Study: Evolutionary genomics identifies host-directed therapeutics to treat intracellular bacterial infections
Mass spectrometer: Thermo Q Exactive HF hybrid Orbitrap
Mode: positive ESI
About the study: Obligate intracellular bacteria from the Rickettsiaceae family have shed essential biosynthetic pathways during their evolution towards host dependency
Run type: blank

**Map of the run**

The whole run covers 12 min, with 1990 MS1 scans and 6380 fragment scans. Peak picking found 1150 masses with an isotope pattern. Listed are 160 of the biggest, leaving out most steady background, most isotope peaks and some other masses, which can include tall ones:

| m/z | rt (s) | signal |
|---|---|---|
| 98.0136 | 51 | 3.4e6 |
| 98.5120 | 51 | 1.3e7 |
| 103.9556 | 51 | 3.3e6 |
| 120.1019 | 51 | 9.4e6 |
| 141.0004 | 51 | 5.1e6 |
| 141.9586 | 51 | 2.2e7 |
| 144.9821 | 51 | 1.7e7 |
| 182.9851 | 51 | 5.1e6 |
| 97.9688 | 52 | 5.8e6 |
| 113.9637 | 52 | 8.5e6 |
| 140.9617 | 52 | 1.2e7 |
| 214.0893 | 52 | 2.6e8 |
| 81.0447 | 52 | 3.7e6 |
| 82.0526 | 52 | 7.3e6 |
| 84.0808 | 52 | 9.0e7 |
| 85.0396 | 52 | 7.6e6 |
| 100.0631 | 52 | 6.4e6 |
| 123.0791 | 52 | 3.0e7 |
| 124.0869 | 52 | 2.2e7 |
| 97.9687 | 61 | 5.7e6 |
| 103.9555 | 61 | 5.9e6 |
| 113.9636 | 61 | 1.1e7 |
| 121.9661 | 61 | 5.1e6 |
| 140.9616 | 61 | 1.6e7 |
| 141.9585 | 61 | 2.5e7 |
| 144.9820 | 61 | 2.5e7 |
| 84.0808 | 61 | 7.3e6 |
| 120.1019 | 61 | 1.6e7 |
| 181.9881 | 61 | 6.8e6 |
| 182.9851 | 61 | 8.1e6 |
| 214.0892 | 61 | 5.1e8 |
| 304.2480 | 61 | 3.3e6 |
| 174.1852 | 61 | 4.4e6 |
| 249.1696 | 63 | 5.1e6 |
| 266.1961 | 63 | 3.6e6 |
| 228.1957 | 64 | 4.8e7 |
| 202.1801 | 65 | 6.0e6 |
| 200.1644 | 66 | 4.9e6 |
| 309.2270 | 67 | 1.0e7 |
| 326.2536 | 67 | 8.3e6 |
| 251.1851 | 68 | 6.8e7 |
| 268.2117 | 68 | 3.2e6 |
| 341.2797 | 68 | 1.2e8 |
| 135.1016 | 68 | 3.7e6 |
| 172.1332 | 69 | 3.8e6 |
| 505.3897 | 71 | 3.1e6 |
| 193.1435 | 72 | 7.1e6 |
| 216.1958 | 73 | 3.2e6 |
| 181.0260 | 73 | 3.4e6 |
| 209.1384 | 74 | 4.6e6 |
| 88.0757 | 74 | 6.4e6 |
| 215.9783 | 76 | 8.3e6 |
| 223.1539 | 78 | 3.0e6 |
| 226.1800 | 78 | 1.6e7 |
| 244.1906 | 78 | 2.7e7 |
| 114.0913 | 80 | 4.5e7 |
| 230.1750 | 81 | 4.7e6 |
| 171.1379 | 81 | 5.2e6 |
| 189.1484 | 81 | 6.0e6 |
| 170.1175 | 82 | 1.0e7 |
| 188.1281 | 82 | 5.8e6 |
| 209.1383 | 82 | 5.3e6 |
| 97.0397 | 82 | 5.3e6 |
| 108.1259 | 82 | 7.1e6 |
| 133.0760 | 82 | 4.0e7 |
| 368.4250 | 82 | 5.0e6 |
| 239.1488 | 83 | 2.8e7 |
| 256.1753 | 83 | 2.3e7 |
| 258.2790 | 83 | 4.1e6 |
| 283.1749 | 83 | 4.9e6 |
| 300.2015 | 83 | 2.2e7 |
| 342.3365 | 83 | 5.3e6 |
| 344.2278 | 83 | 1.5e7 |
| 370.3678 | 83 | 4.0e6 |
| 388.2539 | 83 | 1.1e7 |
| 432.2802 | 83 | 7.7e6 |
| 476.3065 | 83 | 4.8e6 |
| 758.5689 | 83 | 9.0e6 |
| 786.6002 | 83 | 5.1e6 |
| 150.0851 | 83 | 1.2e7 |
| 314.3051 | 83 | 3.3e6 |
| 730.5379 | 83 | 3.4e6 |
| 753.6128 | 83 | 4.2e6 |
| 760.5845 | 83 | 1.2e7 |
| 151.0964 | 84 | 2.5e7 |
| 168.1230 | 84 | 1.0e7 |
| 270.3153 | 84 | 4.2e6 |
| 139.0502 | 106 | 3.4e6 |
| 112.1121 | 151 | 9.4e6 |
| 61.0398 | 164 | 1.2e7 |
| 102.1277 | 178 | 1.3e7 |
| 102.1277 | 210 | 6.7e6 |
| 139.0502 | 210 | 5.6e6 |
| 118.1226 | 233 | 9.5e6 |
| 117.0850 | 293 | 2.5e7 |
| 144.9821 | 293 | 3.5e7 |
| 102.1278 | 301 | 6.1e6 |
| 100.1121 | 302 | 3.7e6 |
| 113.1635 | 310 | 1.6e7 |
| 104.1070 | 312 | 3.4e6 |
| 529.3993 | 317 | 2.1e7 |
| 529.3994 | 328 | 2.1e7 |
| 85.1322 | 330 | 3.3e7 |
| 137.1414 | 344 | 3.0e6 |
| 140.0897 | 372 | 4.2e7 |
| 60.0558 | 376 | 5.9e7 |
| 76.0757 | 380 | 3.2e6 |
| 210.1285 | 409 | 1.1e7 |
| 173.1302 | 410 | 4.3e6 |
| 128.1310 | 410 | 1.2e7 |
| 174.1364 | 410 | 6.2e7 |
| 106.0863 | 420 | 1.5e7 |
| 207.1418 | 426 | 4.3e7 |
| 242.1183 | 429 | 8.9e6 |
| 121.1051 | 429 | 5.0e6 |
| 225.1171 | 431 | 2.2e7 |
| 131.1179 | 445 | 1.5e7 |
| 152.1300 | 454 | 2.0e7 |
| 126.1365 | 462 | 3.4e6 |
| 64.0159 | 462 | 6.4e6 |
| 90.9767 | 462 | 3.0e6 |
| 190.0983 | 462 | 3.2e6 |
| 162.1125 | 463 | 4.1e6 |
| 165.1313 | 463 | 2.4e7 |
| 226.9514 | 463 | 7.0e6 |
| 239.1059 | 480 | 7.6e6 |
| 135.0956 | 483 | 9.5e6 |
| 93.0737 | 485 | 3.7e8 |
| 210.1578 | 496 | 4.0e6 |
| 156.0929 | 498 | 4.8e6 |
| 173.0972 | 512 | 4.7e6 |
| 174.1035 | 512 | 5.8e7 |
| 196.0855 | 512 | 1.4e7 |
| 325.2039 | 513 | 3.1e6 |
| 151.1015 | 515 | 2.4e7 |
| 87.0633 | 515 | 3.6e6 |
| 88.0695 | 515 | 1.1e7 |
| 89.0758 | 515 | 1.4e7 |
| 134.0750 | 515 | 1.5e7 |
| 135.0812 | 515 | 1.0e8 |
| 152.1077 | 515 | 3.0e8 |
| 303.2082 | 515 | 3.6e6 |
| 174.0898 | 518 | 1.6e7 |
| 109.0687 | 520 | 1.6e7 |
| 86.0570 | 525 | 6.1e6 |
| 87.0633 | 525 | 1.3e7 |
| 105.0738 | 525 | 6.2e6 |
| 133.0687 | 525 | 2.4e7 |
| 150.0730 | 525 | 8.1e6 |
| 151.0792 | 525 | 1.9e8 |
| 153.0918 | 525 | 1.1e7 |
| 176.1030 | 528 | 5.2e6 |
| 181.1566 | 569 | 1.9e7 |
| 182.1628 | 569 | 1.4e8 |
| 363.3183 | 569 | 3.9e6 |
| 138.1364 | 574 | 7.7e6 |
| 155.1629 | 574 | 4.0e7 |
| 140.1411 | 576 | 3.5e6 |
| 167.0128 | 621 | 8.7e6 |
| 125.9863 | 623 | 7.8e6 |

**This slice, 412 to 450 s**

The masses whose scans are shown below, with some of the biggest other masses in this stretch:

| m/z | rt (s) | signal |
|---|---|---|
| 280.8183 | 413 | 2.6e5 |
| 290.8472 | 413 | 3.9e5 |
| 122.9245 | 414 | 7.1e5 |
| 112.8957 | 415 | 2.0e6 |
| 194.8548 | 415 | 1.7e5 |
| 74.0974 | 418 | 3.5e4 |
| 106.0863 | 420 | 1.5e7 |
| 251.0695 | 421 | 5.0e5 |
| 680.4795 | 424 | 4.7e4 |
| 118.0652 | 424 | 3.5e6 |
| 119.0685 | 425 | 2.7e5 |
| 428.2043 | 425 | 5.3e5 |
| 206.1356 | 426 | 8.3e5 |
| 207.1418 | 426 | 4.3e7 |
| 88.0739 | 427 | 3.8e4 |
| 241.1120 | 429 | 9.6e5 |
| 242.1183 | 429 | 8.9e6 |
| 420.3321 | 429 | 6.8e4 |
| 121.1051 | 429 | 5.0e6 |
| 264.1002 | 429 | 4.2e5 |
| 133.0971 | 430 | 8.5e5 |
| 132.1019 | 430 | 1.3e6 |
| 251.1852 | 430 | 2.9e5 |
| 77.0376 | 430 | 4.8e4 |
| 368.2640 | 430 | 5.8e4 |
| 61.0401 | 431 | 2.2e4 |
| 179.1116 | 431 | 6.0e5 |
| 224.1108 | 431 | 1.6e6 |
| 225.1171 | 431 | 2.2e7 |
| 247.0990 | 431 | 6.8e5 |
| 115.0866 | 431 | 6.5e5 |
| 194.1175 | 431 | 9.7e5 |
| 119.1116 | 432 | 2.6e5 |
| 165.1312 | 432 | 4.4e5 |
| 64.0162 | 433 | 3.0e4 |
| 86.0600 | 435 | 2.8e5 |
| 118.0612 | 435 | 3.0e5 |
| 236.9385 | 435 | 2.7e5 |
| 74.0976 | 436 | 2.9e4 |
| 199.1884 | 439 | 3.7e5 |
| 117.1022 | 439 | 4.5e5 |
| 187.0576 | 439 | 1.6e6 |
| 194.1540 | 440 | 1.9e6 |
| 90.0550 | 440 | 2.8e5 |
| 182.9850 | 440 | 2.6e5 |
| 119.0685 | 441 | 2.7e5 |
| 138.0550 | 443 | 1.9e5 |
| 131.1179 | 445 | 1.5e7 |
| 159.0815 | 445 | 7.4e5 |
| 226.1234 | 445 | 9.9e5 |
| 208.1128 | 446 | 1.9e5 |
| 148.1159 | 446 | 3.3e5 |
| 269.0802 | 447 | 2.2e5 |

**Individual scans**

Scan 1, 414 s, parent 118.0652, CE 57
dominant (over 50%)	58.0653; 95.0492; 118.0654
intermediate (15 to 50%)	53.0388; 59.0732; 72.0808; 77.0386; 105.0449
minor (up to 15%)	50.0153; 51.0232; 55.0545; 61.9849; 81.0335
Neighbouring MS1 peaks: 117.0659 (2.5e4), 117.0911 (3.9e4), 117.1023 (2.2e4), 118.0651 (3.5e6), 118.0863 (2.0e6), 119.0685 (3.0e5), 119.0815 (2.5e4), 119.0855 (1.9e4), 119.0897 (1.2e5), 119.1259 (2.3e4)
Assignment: Ion formula C8H8N+; adduct and structure open.

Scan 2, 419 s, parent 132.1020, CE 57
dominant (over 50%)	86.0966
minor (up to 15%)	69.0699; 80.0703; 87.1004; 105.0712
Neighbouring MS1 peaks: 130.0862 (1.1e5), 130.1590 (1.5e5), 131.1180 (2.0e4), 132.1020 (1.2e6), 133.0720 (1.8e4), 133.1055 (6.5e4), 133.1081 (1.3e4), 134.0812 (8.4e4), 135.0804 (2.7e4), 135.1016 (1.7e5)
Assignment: [M+H]+ of C6H13NO2; a weak lead is Leucine, CC(C)CC(N)C(=O)O or something close to it. Likely class: Carboxylic acids and derivatives.
Fragment ions: m/z 69.0699 C5H9+ (CH5NO2 lost); m/z 86.0966 C5H12N+ (CH2O2 lost)

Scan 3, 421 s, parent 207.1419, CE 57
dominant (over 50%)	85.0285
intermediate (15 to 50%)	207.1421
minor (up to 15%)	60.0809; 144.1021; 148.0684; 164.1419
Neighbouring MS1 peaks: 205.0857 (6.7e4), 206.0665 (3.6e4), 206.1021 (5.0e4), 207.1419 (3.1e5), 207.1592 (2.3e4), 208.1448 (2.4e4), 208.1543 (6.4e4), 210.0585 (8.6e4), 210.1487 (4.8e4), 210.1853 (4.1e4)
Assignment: Not annotated.

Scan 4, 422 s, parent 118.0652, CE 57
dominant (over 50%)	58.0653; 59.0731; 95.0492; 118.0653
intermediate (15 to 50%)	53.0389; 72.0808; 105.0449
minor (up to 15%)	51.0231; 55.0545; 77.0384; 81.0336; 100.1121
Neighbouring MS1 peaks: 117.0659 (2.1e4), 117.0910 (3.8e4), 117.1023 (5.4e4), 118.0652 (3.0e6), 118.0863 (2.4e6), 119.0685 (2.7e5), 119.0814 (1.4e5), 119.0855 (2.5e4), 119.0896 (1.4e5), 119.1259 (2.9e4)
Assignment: Ion formula C8H8N+; adduct and structure open.

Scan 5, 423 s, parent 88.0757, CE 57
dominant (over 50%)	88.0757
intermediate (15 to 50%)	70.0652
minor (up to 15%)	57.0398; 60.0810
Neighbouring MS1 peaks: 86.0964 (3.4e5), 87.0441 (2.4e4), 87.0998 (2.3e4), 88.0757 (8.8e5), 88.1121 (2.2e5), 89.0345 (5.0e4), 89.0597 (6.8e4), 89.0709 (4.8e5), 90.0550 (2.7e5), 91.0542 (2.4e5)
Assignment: Ion C4H10NO+, likely [M+H]+ of C4H9NO; structure open.
Fragment ions: m/z 60.0810 C3H10N+ (CO lost); m/z 70.0652 C4H8N+ (H2O lost); m/z 88.0757 precursor
Candidates for C4H9NO [M+H]+, with the chance of each: 2-(1-Aziridinyl)ethanol, OCCN1CC1: 10%; (1-methylaziridin-2-yl)methanol, CN1CC1CO: 5%; 3-aminobut-3-en-2-ol, C=C(N)C(C)O: 4%; 2-aminobut-3-en-2-ol, C=CC(C)(N)O: 4%; 2-(methylamino)prop-2-en-1-ol, C=C(CO)NC: 3%; something else: 74%

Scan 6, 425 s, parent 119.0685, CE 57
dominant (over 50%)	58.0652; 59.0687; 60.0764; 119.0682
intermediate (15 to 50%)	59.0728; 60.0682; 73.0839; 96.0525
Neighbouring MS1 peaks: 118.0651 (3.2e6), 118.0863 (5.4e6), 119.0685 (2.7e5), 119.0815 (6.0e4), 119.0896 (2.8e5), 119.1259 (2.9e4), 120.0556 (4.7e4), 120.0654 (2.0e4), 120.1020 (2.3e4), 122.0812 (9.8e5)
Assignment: Ion formula C8H8N+; adduct and structure open. The selected precursor is its M+1 isotope peak. The spectrum may be mixed.

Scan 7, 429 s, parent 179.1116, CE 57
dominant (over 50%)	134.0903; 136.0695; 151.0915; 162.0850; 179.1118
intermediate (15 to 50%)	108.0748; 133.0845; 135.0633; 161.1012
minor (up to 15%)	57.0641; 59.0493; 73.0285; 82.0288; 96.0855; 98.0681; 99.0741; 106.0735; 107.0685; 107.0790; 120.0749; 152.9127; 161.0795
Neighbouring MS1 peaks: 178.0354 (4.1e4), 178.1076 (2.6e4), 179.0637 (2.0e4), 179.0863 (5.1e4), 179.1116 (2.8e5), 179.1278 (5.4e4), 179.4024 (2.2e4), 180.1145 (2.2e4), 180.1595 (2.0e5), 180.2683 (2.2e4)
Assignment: Precursor loses NH3 to 162.0850, H2O to 161.1012, CH3NO to 134.0903.

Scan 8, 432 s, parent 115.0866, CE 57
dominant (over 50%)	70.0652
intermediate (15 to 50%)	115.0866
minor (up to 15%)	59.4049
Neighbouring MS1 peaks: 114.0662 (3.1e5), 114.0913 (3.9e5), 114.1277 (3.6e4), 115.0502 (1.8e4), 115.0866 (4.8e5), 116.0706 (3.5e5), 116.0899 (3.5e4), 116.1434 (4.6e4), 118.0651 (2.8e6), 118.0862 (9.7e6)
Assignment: Ion formula C5H11N2O+; adduct and structure open. This scan alone may not settle the call.
Fragment ions: m/z 70.0652 C4H8N+ (CH3NO lost); m/z 115.0866 precursor
Candidates, with the chance of each: 3-aminopiperidin-2-one, NC1CCCNC1=O as [M+H]+: 31%; Ornithine, NCCCC(N)C(=O)O as [M+H-H2O]+: 25%; prolinamide, NC(=O)C1CCCN1 as [M+H]+: 6%; something else: 38%

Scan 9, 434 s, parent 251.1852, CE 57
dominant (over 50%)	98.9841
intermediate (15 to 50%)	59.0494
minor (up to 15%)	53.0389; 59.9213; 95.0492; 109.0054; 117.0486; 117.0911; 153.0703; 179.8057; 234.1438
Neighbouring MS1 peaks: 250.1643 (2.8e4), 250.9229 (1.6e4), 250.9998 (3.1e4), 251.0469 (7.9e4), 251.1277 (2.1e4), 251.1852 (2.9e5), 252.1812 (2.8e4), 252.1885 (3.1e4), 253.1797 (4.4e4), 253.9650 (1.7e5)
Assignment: Ion C12H27O5+, likely [M+H]+ of C12H26O5; structure open. Much of the strong signal is not assigned to this ion.

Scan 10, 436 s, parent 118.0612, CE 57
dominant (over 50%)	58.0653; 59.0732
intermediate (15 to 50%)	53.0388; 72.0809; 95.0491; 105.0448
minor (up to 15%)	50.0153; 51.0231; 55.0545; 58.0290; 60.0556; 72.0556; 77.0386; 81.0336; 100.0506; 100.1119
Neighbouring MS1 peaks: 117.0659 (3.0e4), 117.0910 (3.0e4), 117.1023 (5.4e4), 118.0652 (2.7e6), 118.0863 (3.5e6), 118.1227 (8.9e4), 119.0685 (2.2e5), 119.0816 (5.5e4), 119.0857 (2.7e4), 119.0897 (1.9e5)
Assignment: Ion C3H8N3O2+, likely [M+H]+ of C3H7N3O2; structure open. The spectrum may be mixed.

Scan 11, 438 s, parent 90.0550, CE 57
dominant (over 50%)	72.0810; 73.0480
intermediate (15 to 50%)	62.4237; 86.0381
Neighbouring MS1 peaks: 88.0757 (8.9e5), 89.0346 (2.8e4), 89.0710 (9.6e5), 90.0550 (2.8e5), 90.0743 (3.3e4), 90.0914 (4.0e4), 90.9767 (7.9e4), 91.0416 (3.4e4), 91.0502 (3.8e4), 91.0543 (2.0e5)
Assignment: Ion formula probably C3H8NO2+. Much of the strong signal is not assigned to this ion.

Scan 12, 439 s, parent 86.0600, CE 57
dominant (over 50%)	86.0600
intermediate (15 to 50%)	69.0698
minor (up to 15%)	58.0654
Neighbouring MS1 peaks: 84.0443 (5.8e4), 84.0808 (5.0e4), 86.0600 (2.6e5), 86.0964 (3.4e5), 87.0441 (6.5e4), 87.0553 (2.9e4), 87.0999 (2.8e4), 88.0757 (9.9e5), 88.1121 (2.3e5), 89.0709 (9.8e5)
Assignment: Ion C4H8NO+, likely [M+H]+ of C4H7NO; structure open. The spectrum may be mixed.

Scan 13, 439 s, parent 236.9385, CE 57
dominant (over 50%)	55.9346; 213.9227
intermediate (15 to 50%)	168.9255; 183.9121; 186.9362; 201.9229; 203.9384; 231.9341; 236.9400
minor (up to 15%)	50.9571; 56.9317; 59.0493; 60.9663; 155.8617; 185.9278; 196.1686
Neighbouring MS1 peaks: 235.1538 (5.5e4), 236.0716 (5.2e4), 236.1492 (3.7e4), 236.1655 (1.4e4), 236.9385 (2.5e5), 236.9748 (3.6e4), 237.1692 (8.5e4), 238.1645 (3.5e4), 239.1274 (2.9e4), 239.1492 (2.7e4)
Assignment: Reads as inorganic or metal-containing ion.

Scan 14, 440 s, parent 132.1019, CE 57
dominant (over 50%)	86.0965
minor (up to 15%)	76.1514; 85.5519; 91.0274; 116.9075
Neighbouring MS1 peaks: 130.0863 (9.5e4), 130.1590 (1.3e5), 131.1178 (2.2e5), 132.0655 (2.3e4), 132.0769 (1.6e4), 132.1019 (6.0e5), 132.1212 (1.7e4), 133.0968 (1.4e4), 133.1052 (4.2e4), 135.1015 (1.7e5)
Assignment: Ion C6H14NO2+, likely [M+H]+ of C6H13NO2; structure open.
Fragment ions: m/z 86.0965 C5H12N+ (CH2O2 lost)

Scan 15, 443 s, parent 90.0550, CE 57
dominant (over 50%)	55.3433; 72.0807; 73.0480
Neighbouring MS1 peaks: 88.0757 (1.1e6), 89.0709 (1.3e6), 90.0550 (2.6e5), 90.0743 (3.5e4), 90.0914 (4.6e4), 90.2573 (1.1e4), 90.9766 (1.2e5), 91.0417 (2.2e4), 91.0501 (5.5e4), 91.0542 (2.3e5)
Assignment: Ion formula probably C3H8NO2+. Much of the strong signal is not assigned to this ion.

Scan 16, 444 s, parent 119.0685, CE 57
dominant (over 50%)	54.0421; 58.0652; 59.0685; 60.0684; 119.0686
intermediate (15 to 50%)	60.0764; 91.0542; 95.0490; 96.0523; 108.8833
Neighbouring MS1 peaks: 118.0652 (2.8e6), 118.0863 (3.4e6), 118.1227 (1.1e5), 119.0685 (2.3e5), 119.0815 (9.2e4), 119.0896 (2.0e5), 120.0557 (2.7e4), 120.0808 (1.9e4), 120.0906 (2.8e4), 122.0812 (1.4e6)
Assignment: Ion formula C8H8N+; adduct and structure open. The selected precursor is its M+1 isotope peak. The spectrum may be mixed.

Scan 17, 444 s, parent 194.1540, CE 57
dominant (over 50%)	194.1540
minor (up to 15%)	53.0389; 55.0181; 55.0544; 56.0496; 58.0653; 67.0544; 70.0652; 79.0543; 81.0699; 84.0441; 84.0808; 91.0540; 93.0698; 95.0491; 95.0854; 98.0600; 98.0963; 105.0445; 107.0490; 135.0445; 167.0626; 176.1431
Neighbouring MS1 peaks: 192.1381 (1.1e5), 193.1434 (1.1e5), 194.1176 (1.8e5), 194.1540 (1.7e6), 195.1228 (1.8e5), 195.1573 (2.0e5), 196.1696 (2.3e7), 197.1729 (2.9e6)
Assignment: Ion C12H20NO+, likely [M+H]+ of C12H19NO; structure open.
Fragment ions: m/z 53.0389 C4H5+; m/z 55.0181 C3H3O+; m/z 55.0544 C4H7+; m/z 56.0496 C3H6N+; m/z 58.0653 C3H8N+; m/z 67.0544 C5H7+; m/z 70.0652 C4H8N+; m/z 79.0543 C6H7+; m/z 81.0699 C6H9+; m/z 84.0441 C4H6NO+; m/z 84.0808 C5H10N+; m/z 91.0540 C7H7+; m/z 93.0698 C7H9+; m/z 95.0491 C6H7O+ (C6H13N lost); m/z 95.0854 C7H11+ (C5H9NO lost); m/z 98.0600 C5H8NO+ (C7H12 lost); m/z 98.0963 C6H12N+ (C6H8O lost); m/z 107.0490 C7H7O+ (C5H13N lost); m/z 176.1431 C12H18N+ (H2O lost); m/z 194.1540 precursor
Candidates for C12H19NO [M+H]+, with the chance of each: 1-azatricyclo[7.3.1.05,13]tridecan-2-one, O=C1CCC2CCCC3CCCN1C32: 17%; something else: 83%

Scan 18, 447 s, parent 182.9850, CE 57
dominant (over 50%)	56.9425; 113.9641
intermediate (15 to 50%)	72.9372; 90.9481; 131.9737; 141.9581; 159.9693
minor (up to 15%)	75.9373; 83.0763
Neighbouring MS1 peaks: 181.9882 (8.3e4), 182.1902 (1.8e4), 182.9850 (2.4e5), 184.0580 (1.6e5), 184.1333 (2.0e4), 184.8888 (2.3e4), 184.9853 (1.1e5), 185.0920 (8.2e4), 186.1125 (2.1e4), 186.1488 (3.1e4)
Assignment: Reads as inorganic or metal-containing ion.

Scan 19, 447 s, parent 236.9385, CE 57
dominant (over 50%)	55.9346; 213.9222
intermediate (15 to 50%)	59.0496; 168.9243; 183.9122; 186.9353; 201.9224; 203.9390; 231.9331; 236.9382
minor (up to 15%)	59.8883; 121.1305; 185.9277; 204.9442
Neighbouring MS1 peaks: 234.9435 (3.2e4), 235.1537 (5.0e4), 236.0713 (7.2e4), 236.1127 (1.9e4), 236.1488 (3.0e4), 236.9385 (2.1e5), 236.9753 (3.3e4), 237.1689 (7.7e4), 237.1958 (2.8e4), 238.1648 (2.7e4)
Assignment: Reads as inorganic or metal-containing ion.

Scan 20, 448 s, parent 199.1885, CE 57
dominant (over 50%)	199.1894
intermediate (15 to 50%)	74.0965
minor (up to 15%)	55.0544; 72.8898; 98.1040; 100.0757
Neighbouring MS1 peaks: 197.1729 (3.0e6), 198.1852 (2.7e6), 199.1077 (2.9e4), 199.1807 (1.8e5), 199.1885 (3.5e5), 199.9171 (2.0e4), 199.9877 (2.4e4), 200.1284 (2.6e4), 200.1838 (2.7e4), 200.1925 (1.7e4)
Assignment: [M+H]+ of C12H23NO; best candidate, uncertain: Azacyclotridecan-2-one, O=C1CCCCCCCCCCCN1. The selected precursor is its M+1 isotope peak.

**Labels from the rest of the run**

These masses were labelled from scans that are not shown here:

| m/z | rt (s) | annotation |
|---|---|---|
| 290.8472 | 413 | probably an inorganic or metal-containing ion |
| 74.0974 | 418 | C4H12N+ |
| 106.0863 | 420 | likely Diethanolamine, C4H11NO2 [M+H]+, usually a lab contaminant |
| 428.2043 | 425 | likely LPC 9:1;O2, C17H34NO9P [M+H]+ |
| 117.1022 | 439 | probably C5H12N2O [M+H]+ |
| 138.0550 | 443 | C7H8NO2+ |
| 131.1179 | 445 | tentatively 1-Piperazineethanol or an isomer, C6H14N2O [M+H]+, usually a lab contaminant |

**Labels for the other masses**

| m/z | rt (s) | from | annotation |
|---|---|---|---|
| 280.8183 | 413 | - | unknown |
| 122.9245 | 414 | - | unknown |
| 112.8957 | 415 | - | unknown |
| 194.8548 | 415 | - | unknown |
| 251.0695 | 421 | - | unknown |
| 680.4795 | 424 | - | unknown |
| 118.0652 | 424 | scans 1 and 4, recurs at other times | probably C8H8N+ (perhaps background, or a peak's tail) |
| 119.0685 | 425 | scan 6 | perhaps an isotope peak of C8H8N+ |
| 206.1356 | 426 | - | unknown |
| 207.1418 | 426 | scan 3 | unknown |
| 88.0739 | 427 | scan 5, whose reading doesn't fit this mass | unknown |
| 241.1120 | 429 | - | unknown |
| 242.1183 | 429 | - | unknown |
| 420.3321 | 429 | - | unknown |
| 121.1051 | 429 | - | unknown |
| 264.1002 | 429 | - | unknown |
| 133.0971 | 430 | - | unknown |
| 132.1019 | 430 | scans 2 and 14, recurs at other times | tentatively Leucine or an isomer, C6H13NO2 [M+H]+ (perhaps background, or a peak's tail) |
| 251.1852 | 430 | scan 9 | probably C12H26O5 [M+H]+ (the spectrum may be mixed) |
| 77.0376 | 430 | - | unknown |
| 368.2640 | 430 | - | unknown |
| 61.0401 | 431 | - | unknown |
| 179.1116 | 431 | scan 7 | unknown |
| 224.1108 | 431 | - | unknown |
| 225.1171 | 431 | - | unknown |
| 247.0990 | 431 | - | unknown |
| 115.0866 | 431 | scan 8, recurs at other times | probably C5H11N2O+ (perhaps background, or a peak's tail) |
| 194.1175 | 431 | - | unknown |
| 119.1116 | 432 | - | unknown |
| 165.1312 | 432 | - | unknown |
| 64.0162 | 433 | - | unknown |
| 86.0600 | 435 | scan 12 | probably C4H7NO [M+H]+ (the spectrum may be mixed) |
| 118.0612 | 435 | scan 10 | probably C3H7N3O2 [M+H]+ (the spectrum may be mixed) |
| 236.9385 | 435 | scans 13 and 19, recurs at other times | probably an inorganic or metal-containing ion (perhaps background, or a peak's tail) |
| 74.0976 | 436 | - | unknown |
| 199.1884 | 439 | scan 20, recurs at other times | perhaps an isotope peak of C12H24NO+ (perhaps background, or a peak's tail) |
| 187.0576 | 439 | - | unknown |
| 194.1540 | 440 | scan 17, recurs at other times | probably C12H19NO [M+H]+ (perhaps background, or a peak's tail) |
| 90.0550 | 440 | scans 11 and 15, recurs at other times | tentatively C3H8NO2+ (the spectrum may be mixed) (perhaps background, or a peak's tail) |
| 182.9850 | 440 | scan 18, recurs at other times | probably an inorganic or metal-containing ion (perhaps background, or a peak's tail) |
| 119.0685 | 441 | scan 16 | perhaps an isotope peak of C8H8N+ |
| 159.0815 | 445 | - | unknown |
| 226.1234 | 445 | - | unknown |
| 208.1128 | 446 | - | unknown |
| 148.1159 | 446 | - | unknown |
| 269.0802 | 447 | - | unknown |